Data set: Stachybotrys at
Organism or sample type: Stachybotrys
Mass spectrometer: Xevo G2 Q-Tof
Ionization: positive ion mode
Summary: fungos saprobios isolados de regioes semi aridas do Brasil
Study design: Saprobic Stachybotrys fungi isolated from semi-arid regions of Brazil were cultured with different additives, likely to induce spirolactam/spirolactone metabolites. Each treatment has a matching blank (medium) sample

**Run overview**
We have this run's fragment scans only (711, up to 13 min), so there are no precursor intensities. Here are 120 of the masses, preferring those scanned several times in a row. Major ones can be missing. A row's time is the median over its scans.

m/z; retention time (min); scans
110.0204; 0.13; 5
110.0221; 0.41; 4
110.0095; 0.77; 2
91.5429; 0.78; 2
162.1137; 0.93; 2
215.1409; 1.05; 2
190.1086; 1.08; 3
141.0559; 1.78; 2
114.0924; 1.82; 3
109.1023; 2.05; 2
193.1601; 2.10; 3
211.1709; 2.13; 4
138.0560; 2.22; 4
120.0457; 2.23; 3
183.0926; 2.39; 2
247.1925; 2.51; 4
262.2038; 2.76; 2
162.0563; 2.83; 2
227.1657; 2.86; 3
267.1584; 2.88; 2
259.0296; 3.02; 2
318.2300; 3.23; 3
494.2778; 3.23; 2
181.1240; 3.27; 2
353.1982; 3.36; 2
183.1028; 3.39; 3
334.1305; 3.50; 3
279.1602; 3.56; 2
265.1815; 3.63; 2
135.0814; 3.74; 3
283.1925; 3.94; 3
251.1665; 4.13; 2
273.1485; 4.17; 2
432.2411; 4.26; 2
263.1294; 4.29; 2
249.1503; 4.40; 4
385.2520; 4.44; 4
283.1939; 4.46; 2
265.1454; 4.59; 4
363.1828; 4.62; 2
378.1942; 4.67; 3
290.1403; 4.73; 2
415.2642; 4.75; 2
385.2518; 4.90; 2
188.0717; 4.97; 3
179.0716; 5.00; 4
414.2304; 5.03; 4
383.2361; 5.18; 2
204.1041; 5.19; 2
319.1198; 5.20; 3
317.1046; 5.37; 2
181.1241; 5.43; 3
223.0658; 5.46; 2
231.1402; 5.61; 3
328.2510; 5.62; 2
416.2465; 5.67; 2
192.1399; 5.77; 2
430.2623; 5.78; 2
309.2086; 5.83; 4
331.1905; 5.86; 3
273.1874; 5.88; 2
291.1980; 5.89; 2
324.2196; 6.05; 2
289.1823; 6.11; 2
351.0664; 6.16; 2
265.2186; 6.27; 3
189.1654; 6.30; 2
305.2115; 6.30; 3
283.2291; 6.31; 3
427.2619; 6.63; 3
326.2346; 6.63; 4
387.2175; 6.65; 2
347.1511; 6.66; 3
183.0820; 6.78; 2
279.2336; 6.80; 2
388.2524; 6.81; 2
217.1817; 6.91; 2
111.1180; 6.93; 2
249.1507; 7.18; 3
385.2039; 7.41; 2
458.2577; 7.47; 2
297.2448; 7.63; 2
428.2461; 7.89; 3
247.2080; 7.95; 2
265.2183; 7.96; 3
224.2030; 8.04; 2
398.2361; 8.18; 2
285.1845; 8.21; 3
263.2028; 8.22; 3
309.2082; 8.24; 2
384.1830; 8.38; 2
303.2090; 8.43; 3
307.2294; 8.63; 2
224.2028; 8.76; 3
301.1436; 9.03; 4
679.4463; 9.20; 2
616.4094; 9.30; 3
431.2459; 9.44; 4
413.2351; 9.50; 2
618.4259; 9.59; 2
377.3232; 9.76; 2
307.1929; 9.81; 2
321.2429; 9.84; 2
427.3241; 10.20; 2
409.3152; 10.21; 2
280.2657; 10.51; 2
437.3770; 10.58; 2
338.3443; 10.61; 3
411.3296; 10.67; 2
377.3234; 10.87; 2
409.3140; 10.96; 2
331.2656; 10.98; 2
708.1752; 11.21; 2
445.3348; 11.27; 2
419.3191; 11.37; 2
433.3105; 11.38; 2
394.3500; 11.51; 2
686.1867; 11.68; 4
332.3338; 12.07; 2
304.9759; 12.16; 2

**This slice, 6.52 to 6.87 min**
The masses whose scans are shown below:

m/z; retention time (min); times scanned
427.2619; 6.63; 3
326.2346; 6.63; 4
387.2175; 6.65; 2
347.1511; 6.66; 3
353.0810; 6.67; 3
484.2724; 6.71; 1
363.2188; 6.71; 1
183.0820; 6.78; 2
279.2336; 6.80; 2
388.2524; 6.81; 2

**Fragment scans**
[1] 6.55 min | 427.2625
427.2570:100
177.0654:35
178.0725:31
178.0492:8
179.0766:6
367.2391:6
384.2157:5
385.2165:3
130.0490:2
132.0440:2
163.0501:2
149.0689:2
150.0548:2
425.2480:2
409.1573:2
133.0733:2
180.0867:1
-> Ion C25H35N2O4+, likely [M+H]+ of C25H34N2O4; structure open.
Chance of each structure for C25H34N2O4 [M+H]+:
CC(=O)OC1CCC23Oc4c(c(O)cc5c4CNC5=N)CC2(C)C(C)CCC3C1(C)C 18%
other 82%
Annotated peaks:
130.0490 C5H8NO3+
132.0440 C8H6NO+
150.0548 C8H8NO2+
163.0501 C8H7N2O2+
177.0654 C9H9N2O2+
178.0492 C9H8NO3+
178.0725 C9H10N2O2+•
367.2391 C23H31N2O2+ (C2H4O2 lost)
384.2157 C23H30NO4+ (C2H5N lost)
427.2570 C25H35N2O4+ (precursor)

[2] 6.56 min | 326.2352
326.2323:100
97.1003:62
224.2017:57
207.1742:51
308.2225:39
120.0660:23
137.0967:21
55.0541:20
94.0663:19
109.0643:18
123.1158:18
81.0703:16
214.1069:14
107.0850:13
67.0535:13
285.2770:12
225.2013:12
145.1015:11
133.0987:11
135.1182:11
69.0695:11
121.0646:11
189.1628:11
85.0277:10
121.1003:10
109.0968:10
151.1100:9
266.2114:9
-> The ion is C18H32NO4+.
Annotated peaks:
55.0541 C4H7+
67.0535 C5H7+
69.0695 C5H9+
81.0703 C6H9+
85.0277 C4H5O2+
97.1003 C7H13+
107.0850 C8H11+
109.0643 C7H9O+
120.0660 C4H10NO3+
121.0646 C8H9O+
121.1003 C9H13+
123.1158 C9H15+
137.0967 C9H13O+
145.1015 C11H13+
189.1628 C14H21+
207.1742 C14H23O+
214.1069 C10H16NO4+
224.2017 C14H26NO+
266.2114 C16H28NO2+ (C2H4O2 lost)
308.2225 C18H30NO3+ (H2O lost)
326.2323 C18H32NO4+ (precursor)

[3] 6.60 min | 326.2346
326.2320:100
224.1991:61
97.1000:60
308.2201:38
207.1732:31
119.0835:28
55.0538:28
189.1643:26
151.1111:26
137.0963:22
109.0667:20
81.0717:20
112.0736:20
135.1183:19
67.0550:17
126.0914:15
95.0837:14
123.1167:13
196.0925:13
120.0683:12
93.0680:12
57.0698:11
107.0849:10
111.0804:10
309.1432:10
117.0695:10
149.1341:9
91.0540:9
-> The ion is C18H32NO4+.
Annotated peaks:
55.0538 C4H7+
57.0698 C4H9+
67.0550 C5H7+
91.0540 C7H7+
97.1000 C7H13+
107.0849 C8H11+
111.0804 C7H11O+
117.0695 C9H9+
123.1167 C9H15+
126.0914 C7H12NO+
137.0963 C9H13O+
151.1111 C10H15O+
189.1643 C14H21+
207.1732 C14H23O+
224.1991 C14H26NO+
308.2201 C18H30NO3+ (H2O lost)
326.2320 C18H32NO4+ (precursor)

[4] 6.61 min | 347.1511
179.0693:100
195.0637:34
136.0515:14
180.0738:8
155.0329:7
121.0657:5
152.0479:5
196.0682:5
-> Ion C19H23O6+, likely [M+H]+ of C19H22O6; structure open.
Annotated peaks:
136.0515 C8H8O2+•
155.0329 C7H7O4+
179.0693 C10H11O3+
195.0637 C10H11O4+

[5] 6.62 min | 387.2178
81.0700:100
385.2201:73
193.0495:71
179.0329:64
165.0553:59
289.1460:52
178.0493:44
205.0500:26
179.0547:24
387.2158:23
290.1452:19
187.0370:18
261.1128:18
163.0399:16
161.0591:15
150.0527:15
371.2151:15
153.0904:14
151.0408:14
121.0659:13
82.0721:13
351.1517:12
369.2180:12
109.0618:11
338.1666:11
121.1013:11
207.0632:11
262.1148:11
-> Ion formula probably C16H36O8P+. The call may need more than this one scan.

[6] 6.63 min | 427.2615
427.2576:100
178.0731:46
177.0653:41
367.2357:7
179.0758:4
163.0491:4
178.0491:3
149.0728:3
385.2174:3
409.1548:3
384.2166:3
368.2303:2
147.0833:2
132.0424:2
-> Ion C25H35N2O4+, likely [M+H]+ of C25H34N2O4; structure open.
Chance of each structure for C25H34N2O4 [M+H]+:
CC(=O)OC1CCC23Oc4c(c(O)cc5c4CNC5=N)CC2(C)C(C)CCC3C1(C)C 18%
other 82%
Annotated peaks:
163.0491 C8H7N2O2+
177.0653 C9H9N2O2+
178.0491 C9H8NO3+
178.0731 C9H10N2O2+•
367.2357 C23H31N2O2+ (C2H4O2 lost)
384.2166 C23H30NO4+ (C2H5N lost)
427.2576 C25H35N2O4+ (precursor)

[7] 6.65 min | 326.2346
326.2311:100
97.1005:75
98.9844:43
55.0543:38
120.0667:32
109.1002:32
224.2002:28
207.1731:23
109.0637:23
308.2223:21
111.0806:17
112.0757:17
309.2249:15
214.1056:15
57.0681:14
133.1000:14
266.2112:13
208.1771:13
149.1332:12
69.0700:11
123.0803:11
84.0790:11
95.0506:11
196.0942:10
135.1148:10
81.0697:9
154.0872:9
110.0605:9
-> The ion is C18H32NO4+.
Annotated peaks:
55.0543 C4H7+
69.0700 C5H9+
81.0697 C6H9+
97.1005 C7H13+
109.0637 C7H9O+
109.1002 C8H13+
110.0605 C6H8NO+
111.0806 C7H11O+
112.0757 C6H10NO+
123.0803 C8H11O+
133.1000 C10H13+
149.1332 C11H17+
207.1731 C14H23O+
214.1056 C10H16NO4+
224.2002 C14H26NO+
266.2112 C16H28NO2+ (C2H4O2 lost)
308.2223 C18H30NO3+ (H2O lost)
326.2311 C18H32NO4+ (precursor)

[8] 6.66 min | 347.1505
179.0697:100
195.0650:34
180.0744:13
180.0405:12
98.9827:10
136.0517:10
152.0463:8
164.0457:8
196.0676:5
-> Ion C19H23O6+, likely [M+H]+ of C19H22O6; structure open.
Annotated peaks:
136.0517 C8H8O2+•
179.0697 C10H11O3+
180.0405 C9H8O4+•
195.0650 C10H11O4+

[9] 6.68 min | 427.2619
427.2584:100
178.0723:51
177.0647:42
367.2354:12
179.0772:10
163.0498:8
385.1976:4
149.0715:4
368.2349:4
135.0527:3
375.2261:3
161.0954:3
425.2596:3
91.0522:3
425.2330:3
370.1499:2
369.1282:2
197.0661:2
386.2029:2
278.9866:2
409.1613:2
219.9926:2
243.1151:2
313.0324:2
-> Ion C25H35N2O4+, likely [M+H]+ of C25H34N2O4; structure open. Likely class: Isoindoles and derivatives.
Chance of each structure for C25H34N2O4 [M+H]+:
CC(=O)OC1CCC23Oc4c(c(O)cc5c4CNC5=N)CC2(C)C(C)CCC3C1(C)C 14%
CC(=O)OC1CCC2(C)C(CCC(C)C23Cc2c(O)cc4c(c2O3)C(N)=NC4)C1(C)C (in silico) 5%
other 81%
Annotated peaks:
149.0715 C8H9N2O+
161.0954 C11H13O+
163.0498 C8H7N2O2+
177.0647 C9H9N2O2+
178.0723 C9H10N2O2+•
367.2354 C23H31N2O2+ (C2H4O2 lost)
375.2261 C21H31N2O4+ (C4H4 lost)
427.2584 C25H35N2O4+ (precursor)

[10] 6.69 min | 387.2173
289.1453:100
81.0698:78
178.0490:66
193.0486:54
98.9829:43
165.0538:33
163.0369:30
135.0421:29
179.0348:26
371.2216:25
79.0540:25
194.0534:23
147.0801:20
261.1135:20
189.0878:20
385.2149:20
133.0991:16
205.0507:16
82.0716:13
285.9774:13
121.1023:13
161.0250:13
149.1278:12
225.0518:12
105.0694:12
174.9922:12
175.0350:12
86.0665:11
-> Ion formula probably C19H27N6O3+.
Chance of each structure for C19H26N6O3 [M+H]+:
CCCCNc1ncc(-c2ccc(C(=O)O)nn2)c(NC2CCC(O)CC2)n1 29%
other 71%
Annotated peaks:
79.0540 C6H7+
81.0698 C6H9+
105.0694 C8H9+
147.0801 C10H11O+
149.1278 C6H17N2O2+
165.0538 C9H9O3+
178.0490 C9H8NO3+
189.0878 C8H9N6+
193.0486 C8H7N3O3+•
225.0518 C12H7N3O2+•
261.1135 C16H13N4+
289.1453 C18H17N4+

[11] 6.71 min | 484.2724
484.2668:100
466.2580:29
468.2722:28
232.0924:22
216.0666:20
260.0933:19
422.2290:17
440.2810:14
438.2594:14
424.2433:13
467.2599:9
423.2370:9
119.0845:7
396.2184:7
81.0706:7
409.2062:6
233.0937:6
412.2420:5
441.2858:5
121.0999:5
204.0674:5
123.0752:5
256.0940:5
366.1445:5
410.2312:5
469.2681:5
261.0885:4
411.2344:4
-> Ion formula probably C28H38NO6+. A better scan would help confirm this.

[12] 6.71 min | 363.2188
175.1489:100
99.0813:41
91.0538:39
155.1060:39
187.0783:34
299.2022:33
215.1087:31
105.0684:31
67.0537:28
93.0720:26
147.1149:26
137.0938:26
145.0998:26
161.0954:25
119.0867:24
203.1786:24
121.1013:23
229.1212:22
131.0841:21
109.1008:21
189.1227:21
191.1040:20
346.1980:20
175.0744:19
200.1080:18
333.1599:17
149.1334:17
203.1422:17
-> Ion formula probably C21H31O5+.

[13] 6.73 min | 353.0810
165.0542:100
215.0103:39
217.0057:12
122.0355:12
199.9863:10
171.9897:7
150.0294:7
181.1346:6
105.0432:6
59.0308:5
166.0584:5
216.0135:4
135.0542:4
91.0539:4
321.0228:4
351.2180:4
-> Ion C17H18ClO6+, likely [M+H]+ of C17H17ClO6; structure open. Likely class: Benzene and substituted derivatives.
Chance of each structure for C17H17ClO6 [M+H]+:
COc1cc(OC)c(C(=O)c2c(C)cc(O)cc2OC)c(O)c1Cl 20%
other 80%
Annotated peaks:
91.0539 C7H7+
122.0355 C7H6O2+•
165.0542 C9H9O3+
199.9863 C8H5ClO4+•
215.0103 C9H8ClO4+
217.0057 C12H6ClO2+

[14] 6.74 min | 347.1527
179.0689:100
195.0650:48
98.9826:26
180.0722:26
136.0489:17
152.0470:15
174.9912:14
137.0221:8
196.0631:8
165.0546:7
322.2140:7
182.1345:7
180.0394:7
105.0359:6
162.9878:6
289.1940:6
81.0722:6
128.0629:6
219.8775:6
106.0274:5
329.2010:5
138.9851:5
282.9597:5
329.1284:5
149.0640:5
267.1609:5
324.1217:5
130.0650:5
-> Ion C19H23O6+, likely [M+H]+ of C19H22O6; structure open.
Annotated peaks:
137.0221 C7H5O3+
152.0470 C8H8O3+•
165.0546 C9H9O3+
179.0689 C10H11O3+
195.0650 C10H11O4+

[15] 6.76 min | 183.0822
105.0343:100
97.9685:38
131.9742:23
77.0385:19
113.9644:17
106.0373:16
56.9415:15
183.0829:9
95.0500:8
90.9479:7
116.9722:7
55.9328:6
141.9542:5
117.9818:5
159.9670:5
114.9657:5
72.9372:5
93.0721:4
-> Likely Benzophenone, O=C(c1ccccc1)c1ccccc1 (C13H10O, [M+H]+). Likely class: Benzene and substituted derivatives.
Chance of each structure for C13H10O [M+H]+:
Benzophenone, O=C(c1ccccc1)c1ccccc1 70%
1-phenylhepta-2,4-diyn-1-one, CCC#CC#CC(=O)c1ccccc1 6%
2-cyclopenta-2,4-dien-1-ylidene-1-phenylethanone, O=C(C=C1C=CC=C1)c1ccccc1 5%
C=C1C=CC=C1C(=O)c1ccccc1 (in silico) 3%
other 16%
Annotated peaks:
77.0385 C6H5+ phenyl
95.0500 C6H7O+ (C7H4 lost)
105.0343 C7H5O+ benzoyl

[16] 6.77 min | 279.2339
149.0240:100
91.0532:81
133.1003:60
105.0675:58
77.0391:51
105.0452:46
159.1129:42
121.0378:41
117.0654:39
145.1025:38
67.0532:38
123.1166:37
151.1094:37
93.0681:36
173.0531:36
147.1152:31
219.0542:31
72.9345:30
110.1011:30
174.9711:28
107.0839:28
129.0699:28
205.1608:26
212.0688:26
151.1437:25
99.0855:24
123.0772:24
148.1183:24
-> The ion is C18H31O2+. Some main peaks are unassigned, so the spectrum may be mixed.

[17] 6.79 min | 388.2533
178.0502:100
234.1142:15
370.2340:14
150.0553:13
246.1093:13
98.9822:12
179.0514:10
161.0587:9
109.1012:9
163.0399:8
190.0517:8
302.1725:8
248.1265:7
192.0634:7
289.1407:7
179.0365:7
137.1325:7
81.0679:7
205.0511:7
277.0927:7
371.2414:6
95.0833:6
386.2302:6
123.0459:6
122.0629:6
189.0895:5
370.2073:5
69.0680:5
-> Fragments with one fitting formula: 137.1325 C10H17+, 109.1012 C8H13+.

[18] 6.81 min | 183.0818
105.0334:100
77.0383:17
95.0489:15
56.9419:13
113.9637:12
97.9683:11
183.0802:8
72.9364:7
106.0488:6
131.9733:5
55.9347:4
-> Tentatively Benzophenone, O=C(c1ccccc1)c1ccccc1 (C13H10O, [M+H]+). Likely class: Benzene and substituted derivatives.
Chance of each structure for C13H10O [M+H]+:
Benzophenone, O=C(c1ccccc1)c1ccccc1 57%
cyclohexa-1,3,4-trien-1-yl(phenyl)methanone, O=C(C1=CC=C=CC1)c1ccccc1 3%
other 40%
Annotated peaks:
77.0383 C6H5+
95.0489 C6H7O+ (C7H4 lost)
105.0334 C7H5O+ (C6H6 lost)
183.0802 C13H11O+ (precursor)

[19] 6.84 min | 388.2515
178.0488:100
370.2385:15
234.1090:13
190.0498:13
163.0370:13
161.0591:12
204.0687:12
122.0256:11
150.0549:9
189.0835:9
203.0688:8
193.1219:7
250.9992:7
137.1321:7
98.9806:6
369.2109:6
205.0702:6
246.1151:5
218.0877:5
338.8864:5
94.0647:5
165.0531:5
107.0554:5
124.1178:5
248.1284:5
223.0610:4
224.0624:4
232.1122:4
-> The ion is C23H34NO4+.
Annotated peaks:
94.0647 C6H8N+
137.1321 C10H17+
150.0549 C8H8NO2+
161.0591 C10H9O2+
178.0488 C9H8NO3+
190.0498 C10H8NO3+
193.1219 C12H17O2+
203.0688 C12H11O3+
248.1284 C14H18NO3+
370.2385 C23H32NO3+ (H2O lost)

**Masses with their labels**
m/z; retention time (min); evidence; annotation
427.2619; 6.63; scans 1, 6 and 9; probably C25H34N2O4 [M+H]+
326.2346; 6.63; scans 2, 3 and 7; C18H32NO4+
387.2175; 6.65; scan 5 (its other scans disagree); tentatively C16H36O8P+
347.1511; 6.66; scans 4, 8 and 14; probably C19H22O6 [M+H]+
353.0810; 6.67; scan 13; probably C17H17ClO6 [M+H]+
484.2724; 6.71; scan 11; tentatively C28H38NO6+
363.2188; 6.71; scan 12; tentatively C21H31O5+
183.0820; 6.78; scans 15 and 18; likely Benzophenone, C13H10O [M+H]+, usually a lab contaminant
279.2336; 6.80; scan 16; probably C18H31O2+ (the spectrum may be mixed)
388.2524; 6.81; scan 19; C23H34NO4+